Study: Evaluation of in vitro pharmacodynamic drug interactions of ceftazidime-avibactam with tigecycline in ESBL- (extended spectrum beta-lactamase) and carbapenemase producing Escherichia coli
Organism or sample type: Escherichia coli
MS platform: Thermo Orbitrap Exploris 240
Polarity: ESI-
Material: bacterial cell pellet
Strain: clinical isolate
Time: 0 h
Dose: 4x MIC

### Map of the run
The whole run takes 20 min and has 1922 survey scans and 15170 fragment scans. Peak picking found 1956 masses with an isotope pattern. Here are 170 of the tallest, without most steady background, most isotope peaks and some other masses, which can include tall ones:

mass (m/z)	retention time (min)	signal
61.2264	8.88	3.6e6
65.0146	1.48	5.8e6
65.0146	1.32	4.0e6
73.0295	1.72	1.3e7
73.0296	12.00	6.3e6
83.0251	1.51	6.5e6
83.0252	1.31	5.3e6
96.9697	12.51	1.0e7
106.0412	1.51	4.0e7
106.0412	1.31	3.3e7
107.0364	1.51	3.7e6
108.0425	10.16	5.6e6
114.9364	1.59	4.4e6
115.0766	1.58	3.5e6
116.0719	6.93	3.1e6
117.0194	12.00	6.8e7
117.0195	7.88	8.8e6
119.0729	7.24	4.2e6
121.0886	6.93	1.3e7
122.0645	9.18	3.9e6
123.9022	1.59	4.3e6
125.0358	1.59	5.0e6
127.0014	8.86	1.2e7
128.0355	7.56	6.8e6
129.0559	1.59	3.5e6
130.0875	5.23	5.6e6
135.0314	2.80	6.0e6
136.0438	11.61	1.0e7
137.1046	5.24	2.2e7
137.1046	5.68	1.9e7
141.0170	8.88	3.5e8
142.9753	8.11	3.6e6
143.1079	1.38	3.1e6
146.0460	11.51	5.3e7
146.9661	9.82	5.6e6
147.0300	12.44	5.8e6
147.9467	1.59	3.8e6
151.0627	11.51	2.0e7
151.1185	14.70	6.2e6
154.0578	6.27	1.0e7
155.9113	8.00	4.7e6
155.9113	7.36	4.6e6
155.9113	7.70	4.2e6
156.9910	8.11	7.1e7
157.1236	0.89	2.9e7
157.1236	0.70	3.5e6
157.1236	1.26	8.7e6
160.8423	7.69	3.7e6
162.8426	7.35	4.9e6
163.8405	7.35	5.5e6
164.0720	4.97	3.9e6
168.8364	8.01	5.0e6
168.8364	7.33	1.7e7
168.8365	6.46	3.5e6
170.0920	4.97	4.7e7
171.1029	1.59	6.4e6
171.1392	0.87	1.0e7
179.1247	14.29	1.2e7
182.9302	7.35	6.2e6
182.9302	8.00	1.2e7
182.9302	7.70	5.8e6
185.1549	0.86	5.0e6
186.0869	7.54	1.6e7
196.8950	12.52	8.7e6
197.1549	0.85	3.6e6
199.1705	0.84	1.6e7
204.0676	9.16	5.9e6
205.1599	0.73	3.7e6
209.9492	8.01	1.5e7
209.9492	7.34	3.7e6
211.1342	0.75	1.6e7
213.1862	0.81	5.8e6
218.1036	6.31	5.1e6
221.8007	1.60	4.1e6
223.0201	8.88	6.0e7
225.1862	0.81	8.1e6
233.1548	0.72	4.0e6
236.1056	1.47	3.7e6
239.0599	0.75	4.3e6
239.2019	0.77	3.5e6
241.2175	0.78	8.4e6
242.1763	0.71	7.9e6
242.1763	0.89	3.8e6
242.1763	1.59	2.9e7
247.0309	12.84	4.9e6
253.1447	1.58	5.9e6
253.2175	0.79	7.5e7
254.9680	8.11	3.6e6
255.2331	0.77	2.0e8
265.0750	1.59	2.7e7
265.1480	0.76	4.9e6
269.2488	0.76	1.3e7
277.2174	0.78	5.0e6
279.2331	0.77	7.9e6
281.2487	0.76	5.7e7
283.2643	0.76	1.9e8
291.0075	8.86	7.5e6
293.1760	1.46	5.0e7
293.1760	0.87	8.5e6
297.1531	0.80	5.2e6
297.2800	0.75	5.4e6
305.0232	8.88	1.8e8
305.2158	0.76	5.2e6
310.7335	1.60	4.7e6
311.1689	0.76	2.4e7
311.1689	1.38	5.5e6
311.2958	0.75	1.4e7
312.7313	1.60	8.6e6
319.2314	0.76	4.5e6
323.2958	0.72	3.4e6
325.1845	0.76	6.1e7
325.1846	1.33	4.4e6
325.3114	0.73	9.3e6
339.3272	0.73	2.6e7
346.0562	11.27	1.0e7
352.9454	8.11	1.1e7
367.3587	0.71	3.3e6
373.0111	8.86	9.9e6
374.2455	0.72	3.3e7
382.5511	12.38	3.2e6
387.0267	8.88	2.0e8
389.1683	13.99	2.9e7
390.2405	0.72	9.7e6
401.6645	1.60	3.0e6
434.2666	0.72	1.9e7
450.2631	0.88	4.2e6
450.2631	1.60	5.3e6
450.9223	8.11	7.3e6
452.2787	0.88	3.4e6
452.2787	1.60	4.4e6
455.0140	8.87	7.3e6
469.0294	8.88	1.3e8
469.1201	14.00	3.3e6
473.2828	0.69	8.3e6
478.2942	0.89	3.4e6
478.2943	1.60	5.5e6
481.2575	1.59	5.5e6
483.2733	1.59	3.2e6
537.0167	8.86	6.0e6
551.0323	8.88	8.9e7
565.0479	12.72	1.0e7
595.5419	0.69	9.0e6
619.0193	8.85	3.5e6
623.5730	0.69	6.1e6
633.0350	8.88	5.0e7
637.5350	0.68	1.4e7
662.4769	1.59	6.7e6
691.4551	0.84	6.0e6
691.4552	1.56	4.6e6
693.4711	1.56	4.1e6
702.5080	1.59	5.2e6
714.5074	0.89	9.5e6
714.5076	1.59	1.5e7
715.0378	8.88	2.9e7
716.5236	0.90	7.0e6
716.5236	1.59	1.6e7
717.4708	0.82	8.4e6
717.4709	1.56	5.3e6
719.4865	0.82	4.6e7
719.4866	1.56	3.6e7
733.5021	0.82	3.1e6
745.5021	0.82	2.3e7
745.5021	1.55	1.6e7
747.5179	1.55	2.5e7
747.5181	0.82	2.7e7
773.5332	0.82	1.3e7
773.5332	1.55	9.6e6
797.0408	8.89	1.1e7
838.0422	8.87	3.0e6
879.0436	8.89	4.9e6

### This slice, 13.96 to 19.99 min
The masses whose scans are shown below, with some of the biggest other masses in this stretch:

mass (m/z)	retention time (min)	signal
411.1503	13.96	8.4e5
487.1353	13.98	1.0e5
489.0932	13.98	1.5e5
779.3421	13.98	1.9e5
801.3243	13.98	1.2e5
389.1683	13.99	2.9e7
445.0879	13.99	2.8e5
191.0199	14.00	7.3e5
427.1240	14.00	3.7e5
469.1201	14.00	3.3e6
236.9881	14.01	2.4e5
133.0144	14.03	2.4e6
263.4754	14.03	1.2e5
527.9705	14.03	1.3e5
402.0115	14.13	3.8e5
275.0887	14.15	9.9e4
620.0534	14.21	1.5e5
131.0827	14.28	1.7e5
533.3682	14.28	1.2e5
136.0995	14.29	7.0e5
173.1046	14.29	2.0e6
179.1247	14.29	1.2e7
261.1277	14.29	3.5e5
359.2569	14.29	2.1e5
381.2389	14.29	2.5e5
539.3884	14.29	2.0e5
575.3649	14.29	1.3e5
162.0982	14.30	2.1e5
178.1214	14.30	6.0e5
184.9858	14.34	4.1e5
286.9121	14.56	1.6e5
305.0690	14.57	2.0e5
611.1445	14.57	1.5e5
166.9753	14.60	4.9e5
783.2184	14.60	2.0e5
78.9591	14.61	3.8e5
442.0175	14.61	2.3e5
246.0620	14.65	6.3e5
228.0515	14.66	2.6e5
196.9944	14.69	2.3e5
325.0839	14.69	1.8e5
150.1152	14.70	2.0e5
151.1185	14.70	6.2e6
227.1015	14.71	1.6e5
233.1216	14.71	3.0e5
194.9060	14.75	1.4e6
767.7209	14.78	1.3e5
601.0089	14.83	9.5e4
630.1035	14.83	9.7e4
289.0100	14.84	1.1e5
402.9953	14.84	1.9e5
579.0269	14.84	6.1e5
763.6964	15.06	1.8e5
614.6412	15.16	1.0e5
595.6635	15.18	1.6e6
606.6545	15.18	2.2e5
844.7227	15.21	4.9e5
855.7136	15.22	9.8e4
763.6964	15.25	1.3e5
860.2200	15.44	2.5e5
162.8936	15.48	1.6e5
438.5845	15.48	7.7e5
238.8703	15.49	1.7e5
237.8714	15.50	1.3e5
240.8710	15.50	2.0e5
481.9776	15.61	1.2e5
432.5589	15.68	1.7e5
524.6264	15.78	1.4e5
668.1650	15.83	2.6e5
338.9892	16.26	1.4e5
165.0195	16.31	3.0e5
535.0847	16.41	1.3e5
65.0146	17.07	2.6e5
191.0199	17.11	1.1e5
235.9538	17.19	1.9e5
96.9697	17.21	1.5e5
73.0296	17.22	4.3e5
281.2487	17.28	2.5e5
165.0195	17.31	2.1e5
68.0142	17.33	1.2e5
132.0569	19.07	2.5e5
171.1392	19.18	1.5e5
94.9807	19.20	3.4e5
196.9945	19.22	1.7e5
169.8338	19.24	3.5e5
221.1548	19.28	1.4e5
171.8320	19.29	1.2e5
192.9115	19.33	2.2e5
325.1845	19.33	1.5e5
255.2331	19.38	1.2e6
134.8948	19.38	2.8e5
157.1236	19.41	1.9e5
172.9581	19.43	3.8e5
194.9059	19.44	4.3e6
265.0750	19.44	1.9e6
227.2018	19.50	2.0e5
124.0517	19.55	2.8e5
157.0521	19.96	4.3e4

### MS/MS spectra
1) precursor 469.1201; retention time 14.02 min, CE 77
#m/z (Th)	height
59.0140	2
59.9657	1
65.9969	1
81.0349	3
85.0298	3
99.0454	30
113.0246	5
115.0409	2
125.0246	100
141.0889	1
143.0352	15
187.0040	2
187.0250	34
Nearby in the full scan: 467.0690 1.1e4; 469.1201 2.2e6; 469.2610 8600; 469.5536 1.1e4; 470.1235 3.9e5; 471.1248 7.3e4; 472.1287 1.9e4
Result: Best ion formula, uncertain: C17H25O15-. Estimated probability 0.81.
Assigned peaks: 99.0454 C5H7O2- | 113.0246 C5H5O3- | 125.0246 C6H5O3- | 143.0352 C6H7O4- | 187.0250 C7H7O6-

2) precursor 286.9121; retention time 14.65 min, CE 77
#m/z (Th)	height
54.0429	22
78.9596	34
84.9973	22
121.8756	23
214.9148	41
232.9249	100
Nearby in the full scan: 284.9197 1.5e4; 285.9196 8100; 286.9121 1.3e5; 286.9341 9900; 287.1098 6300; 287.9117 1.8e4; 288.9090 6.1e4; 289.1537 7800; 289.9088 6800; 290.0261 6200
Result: Likely inorganic or metal-containing ion. This scan alone may not settle the call. Estimated probability 0.78.

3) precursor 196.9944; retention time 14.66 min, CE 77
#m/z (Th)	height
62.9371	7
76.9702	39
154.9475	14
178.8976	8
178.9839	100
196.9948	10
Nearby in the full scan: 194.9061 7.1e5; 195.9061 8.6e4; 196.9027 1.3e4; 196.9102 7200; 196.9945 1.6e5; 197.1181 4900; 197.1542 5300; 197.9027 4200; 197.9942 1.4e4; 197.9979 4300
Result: Likely inorganic or metal-containing ion. This scan alone may not settle the call. Estimated probability 0.78.

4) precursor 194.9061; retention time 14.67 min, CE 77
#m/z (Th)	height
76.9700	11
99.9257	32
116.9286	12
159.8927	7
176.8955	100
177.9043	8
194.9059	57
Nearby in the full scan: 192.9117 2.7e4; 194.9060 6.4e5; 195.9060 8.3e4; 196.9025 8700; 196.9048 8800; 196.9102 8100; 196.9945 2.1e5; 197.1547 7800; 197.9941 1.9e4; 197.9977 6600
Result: Likely inorganic or metal-containing ion. Estimated probability 0.80.

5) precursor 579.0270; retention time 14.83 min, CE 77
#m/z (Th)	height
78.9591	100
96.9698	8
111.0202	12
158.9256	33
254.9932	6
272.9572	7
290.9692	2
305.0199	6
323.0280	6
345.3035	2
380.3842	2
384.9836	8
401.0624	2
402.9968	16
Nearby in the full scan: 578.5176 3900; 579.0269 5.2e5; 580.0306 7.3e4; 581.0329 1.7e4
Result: Putatively Uridine 5'-diphosphoglucuronic acid (C15H22N2O18P2, [M-H]-): O=C(O)C1OC(OP(=O)(O)OP(=O)(O)OCC2OC(n3ccc(O)nc3=O)C(O)C2O)C(O)C(O)C1O Stereochemistry is not determined.
Assigned peaks: 78.9591 O3P- | 96.9698 H2O4P- | 111.0202 C4H3N2O2- | 272.9572 C5H7O9P2- | 305.0199 C7H15O9P2- | 323.0280 C9H12N2O9P-

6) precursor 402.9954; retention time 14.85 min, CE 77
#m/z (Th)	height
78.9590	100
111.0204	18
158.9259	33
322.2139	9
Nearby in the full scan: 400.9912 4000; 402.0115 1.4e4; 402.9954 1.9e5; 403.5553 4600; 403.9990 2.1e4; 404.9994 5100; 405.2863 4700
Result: Uridine 5'-diphosphate, O=c1ccn(C2OC(COP(=O)(O)OP(=O)(O)O)C(O)C2O)c(=O)[nH]1 or a close isomer (C9H14N2O12P2, [M-H]-). Estimated probability 0.97.
Ranked candidates for C9H14N2O12P2 [M-H]-: Uridine 5'-diphosphate, O=c1ccn(C2OC(COP(=O)(O)OP(=O)(O)O)C(O)C2O)c(=O)[nH]1, p=44% | something else, p=56%
Assigned peaks: 78.9590 O3P- | 111.0204 C4H3N2O2-

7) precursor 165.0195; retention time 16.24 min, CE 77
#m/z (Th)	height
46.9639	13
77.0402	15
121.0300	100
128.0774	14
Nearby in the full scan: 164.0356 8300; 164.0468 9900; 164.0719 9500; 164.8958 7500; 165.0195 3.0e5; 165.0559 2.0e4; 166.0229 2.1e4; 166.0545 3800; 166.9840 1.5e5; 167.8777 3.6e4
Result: C8H5O4-; most likely C8H6O4 as [M-H]-. No structure assigned. Estimated probability 0.99.
Ranked candidates for C8H6O4 [M-H]-: Terephthalic acid, O=C(O)c1ccc(C(=O)O)cc1, p=36% | O=C(O)c1ccc(O)cc(=O)c1 (in silico), p=3% | something else, p=61%
Assigned peaks: 77.0402 C6H5- (C2O4 lost) | 121.0300 C7H5O2- (CO2 lost)

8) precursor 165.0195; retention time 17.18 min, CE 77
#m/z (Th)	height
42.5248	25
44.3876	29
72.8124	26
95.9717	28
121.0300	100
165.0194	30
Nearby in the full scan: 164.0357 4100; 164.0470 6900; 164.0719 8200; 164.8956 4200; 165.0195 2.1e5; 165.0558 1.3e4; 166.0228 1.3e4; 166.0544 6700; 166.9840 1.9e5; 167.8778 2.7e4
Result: The ion is C8H5O4-. This scan alone may not settle the call.

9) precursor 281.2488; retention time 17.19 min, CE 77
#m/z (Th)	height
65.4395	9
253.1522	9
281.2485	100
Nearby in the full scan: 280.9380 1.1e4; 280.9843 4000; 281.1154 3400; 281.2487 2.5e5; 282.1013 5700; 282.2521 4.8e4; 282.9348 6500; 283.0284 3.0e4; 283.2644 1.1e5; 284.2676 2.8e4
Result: Best ion formula, uncertain: C18H33O2-. This scan alone may not settle the call.

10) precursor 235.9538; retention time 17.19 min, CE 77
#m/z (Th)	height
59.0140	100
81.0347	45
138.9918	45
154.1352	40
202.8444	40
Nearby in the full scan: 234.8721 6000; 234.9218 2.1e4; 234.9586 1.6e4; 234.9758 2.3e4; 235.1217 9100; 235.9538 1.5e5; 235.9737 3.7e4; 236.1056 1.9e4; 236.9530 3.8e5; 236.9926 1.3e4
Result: Likely inorganic or metal-containing ion. This scan alone may not settle the call. Estimated probability 0.78.

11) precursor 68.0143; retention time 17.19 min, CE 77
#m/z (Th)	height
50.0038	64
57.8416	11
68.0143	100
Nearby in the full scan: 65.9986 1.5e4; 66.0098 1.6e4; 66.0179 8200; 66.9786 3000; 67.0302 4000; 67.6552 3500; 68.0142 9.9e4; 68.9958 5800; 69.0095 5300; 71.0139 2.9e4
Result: C3H2NO-; most likely C3H3NO as [M-H]-. No structure assigned. This scan alone may not settle the call. Estimated probability 0.84.
Ranked candidates for C3H3NO [M-H]-: 2-aminocycloprop-2-en-1-one, Nc1cc1=O, p=24% | Propiolamide, C#CC(N)=O, p=6% | 2-hydroxyprop-2-enenitrile, C=C(O)C#N, p=3% | something else, p=67%
Assigned peaks: 50.0038 C3N- (H2O lost) | 68.0143 C3H2NO- (precursor)

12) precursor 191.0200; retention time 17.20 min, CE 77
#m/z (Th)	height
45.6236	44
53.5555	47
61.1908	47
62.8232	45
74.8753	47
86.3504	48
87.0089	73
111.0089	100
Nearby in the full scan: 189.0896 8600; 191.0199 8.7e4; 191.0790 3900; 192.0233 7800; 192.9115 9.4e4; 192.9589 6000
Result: Tentatively Citric acid, O=C(O)CC(O)(CC(=O)O)C(=O)O or a related isomer (C6H8O7, [M-H]-). Some main peaks are unassigned, so the spectrum may be mixed.

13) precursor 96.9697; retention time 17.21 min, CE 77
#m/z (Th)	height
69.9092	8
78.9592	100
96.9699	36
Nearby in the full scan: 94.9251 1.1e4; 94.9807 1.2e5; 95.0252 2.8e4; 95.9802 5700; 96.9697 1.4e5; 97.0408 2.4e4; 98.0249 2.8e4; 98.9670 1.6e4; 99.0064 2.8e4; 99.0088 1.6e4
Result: Best ion formula, uncertain: CH2ClO3-. This scan alone may not settle the call. Estimated probability 0.89.
Ranked candidates for CH3ClO3 [M-H]-: chloromethanetriol, OC(O)(O)Cl, p=23% | something else, p=77%
Assigned peaks: 78.9592 CClO2- (H2O lost) | 96.9699 CH2ClO3- (precursor)

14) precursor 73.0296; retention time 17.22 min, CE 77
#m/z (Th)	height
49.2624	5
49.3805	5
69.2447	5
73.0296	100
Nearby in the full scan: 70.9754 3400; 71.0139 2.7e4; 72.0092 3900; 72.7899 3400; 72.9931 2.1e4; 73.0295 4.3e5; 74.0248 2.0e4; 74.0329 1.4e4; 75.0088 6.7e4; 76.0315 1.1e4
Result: The ion is C3H5O2-. This scan alone may not settle the call.

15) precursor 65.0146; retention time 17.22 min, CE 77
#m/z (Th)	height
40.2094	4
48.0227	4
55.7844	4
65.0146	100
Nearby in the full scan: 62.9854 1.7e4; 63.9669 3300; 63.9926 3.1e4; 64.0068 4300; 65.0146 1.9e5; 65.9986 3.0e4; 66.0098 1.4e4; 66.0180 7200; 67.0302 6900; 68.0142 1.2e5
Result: The ion is C3HN2-. This scan alone may not settle the call.

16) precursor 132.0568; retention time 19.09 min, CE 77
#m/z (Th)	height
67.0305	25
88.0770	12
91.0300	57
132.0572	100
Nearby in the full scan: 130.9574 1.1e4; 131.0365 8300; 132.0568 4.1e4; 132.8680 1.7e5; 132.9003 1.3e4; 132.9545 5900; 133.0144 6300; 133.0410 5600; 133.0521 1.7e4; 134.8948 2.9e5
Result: C7H6N3-; most likely C7H7N3 as [M-H]-. No structure assigned. Estimated probability 0.91.
Assigned peaks: 67.0305 C3H3N2- (C4H3N lost) | 91.0300 C5H3N2- (C2H3N lost) | 132.0572 C7H6N3- (precursor)

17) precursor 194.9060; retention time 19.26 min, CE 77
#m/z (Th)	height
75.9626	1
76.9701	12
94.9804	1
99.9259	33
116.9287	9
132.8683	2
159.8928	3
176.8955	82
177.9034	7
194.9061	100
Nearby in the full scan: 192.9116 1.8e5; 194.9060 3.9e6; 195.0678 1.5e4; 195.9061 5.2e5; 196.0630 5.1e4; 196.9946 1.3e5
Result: Likely inorganic or metal-containing ion. Estimated probability 0.80.

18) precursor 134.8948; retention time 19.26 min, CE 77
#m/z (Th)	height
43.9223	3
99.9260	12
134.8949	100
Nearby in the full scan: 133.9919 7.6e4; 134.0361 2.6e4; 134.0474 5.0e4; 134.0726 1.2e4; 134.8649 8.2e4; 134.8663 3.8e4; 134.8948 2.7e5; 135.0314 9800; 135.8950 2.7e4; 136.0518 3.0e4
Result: Likely inorganic or metal-containing ion. This scan alone may not settle the call. Estimated probability 0.78.

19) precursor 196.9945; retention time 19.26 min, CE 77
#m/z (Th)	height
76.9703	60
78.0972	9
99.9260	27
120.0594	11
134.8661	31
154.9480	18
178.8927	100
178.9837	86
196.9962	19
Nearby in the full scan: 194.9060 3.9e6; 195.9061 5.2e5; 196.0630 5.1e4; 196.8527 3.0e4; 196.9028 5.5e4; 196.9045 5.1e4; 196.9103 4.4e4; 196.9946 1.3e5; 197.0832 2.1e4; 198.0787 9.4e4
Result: Likely inorganic or metal-containing ion. Estimated probability 0.80. The spectrum may be mixed.

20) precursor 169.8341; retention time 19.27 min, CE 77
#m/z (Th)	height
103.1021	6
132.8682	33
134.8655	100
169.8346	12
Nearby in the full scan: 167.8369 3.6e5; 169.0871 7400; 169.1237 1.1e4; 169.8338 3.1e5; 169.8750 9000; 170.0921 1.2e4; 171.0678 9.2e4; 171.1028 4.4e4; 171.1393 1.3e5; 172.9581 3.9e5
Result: Likely inorganic or metal-containing ion. This scan alone may not settle the call. Estimated probability 0.78.

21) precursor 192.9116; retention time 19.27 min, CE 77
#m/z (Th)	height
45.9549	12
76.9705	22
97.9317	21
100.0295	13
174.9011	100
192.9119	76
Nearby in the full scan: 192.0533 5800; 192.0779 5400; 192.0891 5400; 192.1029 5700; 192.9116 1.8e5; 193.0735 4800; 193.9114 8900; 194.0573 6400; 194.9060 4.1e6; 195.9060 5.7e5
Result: Likely inorganic or metal-containing ion. This scan alone may not settle the call. Estimated probability 0.78.

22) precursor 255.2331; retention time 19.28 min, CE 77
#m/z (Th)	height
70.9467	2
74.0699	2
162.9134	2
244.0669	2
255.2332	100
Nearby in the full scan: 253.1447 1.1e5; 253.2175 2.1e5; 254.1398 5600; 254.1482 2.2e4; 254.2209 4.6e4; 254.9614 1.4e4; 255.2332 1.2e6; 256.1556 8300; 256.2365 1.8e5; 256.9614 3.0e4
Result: Best ion formula, uncertain: C16H31O2-.

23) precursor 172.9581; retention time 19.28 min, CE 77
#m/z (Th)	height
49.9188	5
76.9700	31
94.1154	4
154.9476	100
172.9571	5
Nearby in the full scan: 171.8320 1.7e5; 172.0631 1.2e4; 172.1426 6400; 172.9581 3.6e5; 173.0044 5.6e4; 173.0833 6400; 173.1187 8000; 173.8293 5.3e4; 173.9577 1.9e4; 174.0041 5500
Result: Likely inorganic or metal-containing ion. Estimated probability 0.65.

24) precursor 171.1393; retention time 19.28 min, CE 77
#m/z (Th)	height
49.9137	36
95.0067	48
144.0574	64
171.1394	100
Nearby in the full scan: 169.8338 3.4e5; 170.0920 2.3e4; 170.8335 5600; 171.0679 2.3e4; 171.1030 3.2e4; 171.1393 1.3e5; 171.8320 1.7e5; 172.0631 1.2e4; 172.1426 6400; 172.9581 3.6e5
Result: Best ion formula, uncertain: C10H19O2-. Some main peaks are unassigned, so the spectrum may be mixed.

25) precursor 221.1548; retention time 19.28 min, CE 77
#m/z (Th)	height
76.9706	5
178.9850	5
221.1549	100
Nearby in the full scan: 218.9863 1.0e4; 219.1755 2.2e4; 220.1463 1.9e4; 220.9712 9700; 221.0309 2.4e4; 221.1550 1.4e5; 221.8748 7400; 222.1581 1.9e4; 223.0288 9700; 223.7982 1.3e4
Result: The ion is C14H21O2-. This scan alone may not settle the call.

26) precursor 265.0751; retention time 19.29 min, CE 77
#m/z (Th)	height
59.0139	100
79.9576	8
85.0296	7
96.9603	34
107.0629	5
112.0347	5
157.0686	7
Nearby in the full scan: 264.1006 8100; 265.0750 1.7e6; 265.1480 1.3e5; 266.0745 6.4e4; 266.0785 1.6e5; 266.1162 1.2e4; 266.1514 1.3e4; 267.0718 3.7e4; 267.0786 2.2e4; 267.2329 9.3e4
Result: Best ion formula, uncertain: C10H17O6S-. This scan alone may not settle the call. Estimated probability 0.87.
Assigned peaks: 59.0139 C2H3O2- | 85.0296 C4H5O2- | 96.9603 HO4S- | 157.0686 C8H13OS-

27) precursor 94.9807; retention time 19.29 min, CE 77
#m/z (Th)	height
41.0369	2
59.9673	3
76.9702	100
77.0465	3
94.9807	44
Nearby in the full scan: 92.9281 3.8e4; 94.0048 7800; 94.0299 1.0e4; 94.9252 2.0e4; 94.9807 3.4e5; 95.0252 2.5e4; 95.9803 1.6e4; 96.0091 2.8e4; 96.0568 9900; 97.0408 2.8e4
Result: The ion is CH3O3S-. This scan alone may not settle the call. Estimated probability 0.92.
Ranked candidates for CH4O3S [M-H]-: C=S(=O)(O)O, p=7% | Methanesulfonic acid, CS(=O)(=O)O, p=6% | hydroxymethanesulfinic acid, O=S(O)CO, p=3% | something else, p=84%
Assigned peaks: 76.9702 CHO2S- (H2O lost) | 94.9807 CH3O3S- (precursor)

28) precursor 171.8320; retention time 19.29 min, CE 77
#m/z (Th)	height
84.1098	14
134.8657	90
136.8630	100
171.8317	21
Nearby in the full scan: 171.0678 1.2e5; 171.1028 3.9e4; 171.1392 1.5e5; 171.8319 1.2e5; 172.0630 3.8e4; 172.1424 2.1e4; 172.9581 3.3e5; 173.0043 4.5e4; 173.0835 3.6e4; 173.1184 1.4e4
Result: Likely inorganic or metal-containing ion. This scan alone may not settle the call. Estimated probability 0.78.

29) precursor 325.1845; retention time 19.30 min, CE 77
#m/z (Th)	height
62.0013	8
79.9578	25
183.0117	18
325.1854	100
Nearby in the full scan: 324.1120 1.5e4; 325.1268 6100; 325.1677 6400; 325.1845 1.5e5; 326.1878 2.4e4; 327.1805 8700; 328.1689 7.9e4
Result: C18H29O3S-; most likely C18H30O3S as [M-H]-. No structure assigned. Estimated probability 0.76.
Ranked candidates for C18H30O3S [M-H]-: 2-dodecylbenzenesulfonic acid, CCCCCCCCCCCCc1ccccc1S(=O)(=O)O, p=34% | something else, p=66%
Assigned peaks: 183.0117 C8H7O3S- | 325.1854 C18H29O3S- (precursor)

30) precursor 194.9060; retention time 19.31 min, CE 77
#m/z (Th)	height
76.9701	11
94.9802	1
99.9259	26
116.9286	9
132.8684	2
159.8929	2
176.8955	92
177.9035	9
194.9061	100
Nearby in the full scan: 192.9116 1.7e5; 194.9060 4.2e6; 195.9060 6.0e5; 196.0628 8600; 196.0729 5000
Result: Likely inorganic or metal-containing ion. Estimated probability 0.80.

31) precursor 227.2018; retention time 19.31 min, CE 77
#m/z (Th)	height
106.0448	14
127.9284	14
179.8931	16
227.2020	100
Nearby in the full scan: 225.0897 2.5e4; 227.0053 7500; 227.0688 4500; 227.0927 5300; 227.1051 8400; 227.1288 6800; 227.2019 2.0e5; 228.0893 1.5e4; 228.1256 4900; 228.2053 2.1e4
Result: Best ion formula, uncertain: C14H27O2-.

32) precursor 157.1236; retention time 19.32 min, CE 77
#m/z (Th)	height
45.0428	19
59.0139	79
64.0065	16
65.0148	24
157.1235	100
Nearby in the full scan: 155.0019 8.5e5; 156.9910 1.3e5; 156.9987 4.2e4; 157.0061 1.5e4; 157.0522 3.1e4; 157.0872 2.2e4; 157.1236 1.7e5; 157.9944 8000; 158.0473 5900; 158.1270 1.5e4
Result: C9H17O2-; most likely C9H18O2 as [M-H]-. No structure assigned. Estimated probability 0.79. The spectrum may be mixed.
Ranked candidates for C9H18O2 [M-H]-: Heptyl acetate, CCCCCCCOC(C)=O, p=28% | something else, p=72%
Assigned peaks: 59.0139 C2H3O2- (C7H14 lost) | 157.1235 C9H17O2- (precursor)

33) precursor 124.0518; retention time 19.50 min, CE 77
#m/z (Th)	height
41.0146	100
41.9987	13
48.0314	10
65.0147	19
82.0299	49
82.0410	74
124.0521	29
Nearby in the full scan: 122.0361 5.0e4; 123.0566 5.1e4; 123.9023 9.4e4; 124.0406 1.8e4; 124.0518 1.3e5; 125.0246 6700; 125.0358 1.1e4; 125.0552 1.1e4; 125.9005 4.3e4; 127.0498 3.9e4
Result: The ion is C5H6N3O-. Estimated probability 1.00.
Assigned peaks: 41.9987 CNO- (C4H6N2 lost) | 65.0147 C3HN2- (C2H5NO lost) | 82.0299 C4H4NO- (CH2N2 lost) | 82.0410 C3H4N3- (C2H2O lost) | 124.0521 C5H6N3O- (precursor)

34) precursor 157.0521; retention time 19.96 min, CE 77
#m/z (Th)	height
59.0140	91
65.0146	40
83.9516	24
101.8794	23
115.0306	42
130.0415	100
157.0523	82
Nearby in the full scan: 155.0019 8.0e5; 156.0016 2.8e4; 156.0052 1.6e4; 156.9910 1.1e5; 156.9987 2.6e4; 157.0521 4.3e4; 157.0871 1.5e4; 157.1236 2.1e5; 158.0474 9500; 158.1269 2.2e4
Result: C8H5N4-; most likely C8H6N4 as [M-H]-. No structure assigned. Estimated probability 0.92.
Ranked candidates for C8H6N4 [M-H]-: [3-(cyanoamino)phenyl]cyanamide, N#CNc1cccc(NC#N)c1, p=6% | [2-(cyanoamino)phenyl]cyanamide, N#CNc1ccccc1NC#N, p=6% | quinoxaline-2,3-diimine, N=C1N=c2ccccc2=NC1=N, p=5% | [4-(cyanoamino)phenyl]cyanamide, N#CNc1ccc(NC#N)cc1, p=4% | something else, p=79%
Assigned peaks: 65.0146 C3HN2- (C5H4N2 lost) | 130.0415 C7H4N3- (HCN lost) | 157.0523 C8H5N4- (precursor)

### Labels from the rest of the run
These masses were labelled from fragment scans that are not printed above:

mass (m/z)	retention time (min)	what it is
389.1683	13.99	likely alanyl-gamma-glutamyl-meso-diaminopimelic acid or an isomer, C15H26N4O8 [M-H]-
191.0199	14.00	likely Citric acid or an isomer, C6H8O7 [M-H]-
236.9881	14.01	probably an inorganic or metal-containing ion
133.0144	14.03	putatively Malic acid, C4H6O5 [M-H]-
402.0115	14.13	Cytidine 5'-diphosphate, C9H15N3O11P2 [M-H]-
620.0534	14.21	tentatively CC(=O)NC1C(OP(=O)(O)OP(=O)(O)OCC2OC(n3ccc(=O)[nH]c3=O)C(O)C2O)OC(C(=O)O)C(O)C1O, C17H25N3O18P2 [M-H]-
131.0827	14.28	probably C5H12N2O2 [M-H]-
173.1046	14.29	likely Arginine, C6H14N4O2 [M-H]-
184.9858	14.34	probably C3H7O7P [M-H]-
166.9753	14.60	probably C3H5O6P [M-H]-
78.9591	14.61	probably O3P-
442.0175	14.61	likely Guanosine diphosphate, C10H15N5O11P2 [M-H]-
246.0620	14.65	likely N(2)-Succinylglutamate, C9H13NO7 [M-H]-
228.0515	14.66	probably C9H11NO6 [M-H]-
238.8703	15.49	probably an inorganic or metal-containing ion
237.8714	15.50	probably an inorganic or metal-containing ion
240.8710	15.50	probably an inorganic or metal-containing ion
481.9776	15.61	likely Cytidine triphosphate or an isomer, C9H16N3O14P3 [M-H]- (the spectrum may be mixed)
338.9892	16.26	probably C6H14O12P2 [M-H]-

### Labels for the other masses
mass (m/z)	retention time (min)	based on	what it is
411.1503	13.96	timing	probably [M+Na-2H]- of the molecule that gives 389.1683 (C15H26N4O8)
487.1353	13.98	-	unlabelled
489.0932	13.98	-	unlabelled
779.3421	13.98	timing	probably [2M-H]- of the molecule that gives 389.1683 (C15H26N4O8)
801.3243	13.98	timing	probably [2M+Na-2H]- of the molecule that gives 389.1683 (C15H26N4O8)
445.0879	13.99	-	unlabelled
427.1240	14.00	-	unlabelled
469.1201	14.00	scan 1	tentatively C17H25O15-
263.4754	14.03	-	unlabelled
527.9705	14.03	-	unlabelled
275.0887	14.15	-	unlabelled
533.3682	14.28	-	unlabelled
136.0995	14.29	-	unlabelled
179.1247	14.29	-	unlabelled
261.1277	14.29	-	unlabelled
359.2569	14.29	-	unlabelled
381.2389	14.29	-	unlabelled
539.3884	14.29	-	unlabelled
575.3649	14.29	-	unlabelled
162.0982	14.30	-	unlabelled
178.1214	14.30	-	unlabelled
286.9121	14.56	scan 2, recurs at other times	probably an inorganic or metal-containing ion (perhaps background, or a peak's tail)
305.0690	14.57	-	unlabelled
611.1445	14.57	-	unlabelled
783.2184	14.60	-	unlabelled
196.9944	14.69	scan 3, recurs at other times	probably an inorganic or metal-containing ion (perhaps background, or a peak's tail)
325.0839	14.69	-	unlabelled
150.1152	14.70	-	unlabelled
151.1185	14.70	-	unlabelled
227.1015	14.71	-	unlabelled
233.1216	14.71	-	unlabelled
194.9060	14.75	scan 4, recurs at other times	probably an inorganic or metal-containing ion (perhaps background, or a peak's tail)
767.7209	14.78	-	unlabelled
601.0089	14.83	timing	probably [M+Na-2H]- of the molecule that gives 579.0269 (putatively Uridine 5'-diphosphoglucuronic acid or an isomer)
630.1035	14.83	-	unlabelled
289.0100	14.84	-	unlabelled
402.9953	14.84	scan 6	Uridine 5'-diphosphate or an isomer, C9H14N2O12P2 [M-H]-
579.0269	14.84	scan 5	putatively Uridine 5'-diphosphoglucuronic acid or an isomer, C15H22N2O18P2 [M-H]-
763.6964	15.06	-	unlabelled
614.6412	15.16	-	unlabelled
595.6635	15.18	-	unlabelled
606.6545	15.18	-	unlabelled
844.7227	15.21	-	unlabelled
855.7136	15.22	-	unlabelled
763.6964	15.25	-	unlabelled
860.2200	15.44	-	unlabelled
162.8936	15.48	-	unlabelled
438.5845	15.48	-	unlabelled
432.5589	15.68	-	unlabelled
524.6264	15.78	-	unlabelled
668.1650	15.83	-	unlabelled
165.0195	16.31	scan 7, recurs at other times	probably C8H6O4 [M-H]- (perhaps background, or a peak's tail)
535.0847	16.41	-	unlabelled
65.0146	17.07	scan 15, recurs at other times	probably C3HN2- (perhaps background, or a peak's tail)
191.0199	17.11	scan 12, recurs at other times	tentatively Citric acid or an isomer, C6H8O7 [M-H]- (the spectrum may be mixed) (perhaps background, or a peak's tail)
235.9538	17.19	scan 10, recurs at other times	probably an inorganic or metal-containing ion (perhaps background, or a peak's tail)
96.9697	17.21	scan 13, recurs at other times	tentatively CH2ClO3- (perhaps background, or a peak's tail)
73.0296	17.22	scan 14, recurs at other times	probably C3H5O2- (perhaps background, or a peak's tail)
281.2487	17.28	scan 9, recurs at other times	tentatively C18H33O2- (perhaps background, or a peak's tail)
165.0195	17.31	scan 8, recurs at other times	probably C8H5O4- (perhaps background, or a peak's tail)
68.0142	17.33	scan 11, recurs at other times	probably C3H3NO [M-H]- (perhaps background, or a peak's tail)
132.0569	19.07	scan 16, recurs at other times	probably C7H7N3 [M-H]- (perhaps background, or a peak's tail)
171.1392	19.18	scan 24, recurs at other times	tentatively C10H19O2- (the spectrum may be mixed) (perhaps background, or a peak's tail)
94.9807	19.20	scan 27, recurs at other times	probably CH3O3S- (perhaps background, or a peak's tail)
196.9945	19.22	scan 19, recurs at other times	probably an inorganic or metal-containing ion (perhaps background, or a peak's tail)
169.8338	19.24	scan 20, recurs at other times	probably an inorganic or metal-containing ion (perhaps background, or a peak's tail)
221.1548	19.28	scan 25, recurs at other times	probably C14H21O2- (perhaps background, or a peak's tail)
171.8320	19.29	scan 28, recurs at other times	probably an inorganic or metal-containing ion (perhaps background, or a peak's tail)
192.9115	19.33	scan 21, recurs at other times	probably an inorganic or metal-containing ion (perhaps background, or a peak's tail)
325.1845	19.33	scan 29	probably C18H30O3S [M-H]-
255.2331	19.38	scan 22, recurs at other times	tentatively C16H31O2- (perhaps background, or a peak's tail)
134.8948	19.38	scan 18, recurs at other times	probably an inorganic or metal-containing ion (perhaps background, or a peak's tail)
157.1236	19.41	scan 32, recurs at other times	probably C9H18O2 [M-H]- (the spectrum may be mixed) (perhaps background, or a peak's tail)
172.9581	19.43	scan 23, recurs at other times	probably an inorganic or metal-containing ion (perhaps background, or a peak's tail)
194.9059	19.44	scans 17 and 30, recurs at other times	probably an inorganic or metal-containing ion (perhaps background, or a peak's tail)
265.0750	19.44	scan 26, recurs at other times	tentatively C10H17O6S- (perhaps background, or a peak's tail)
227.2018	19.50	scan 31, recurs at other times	tentatively C14H27O2- (perhaps background, or a peak's tail)
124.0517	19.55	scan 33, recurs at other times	C5H6N3O- (perhaps background, or a peak's tail)
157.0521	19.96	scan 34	probably C8H6N4 [M-H]-

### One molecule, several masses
- At 13.99 min, 4 masses probably come from one molecule, likely alanyl-gamma-glutamyl-meso-diaminopimelic acid or an isomer (C15H26N4O8): 389.1683 [M-H]-, 411.1503 [M+Na-2H]-, 779.3421 [2M-H]- and 801.3243 [2M+Na-2H]-.
- At 14.84 min, 2 masses probably come from one molecule, putatively Uridine 5'-diphosphoglucuronic acid or an isomer (C15H22N2O18P2): 579.0269 [M-H]- and 601.0089 [M+Na-2H]-.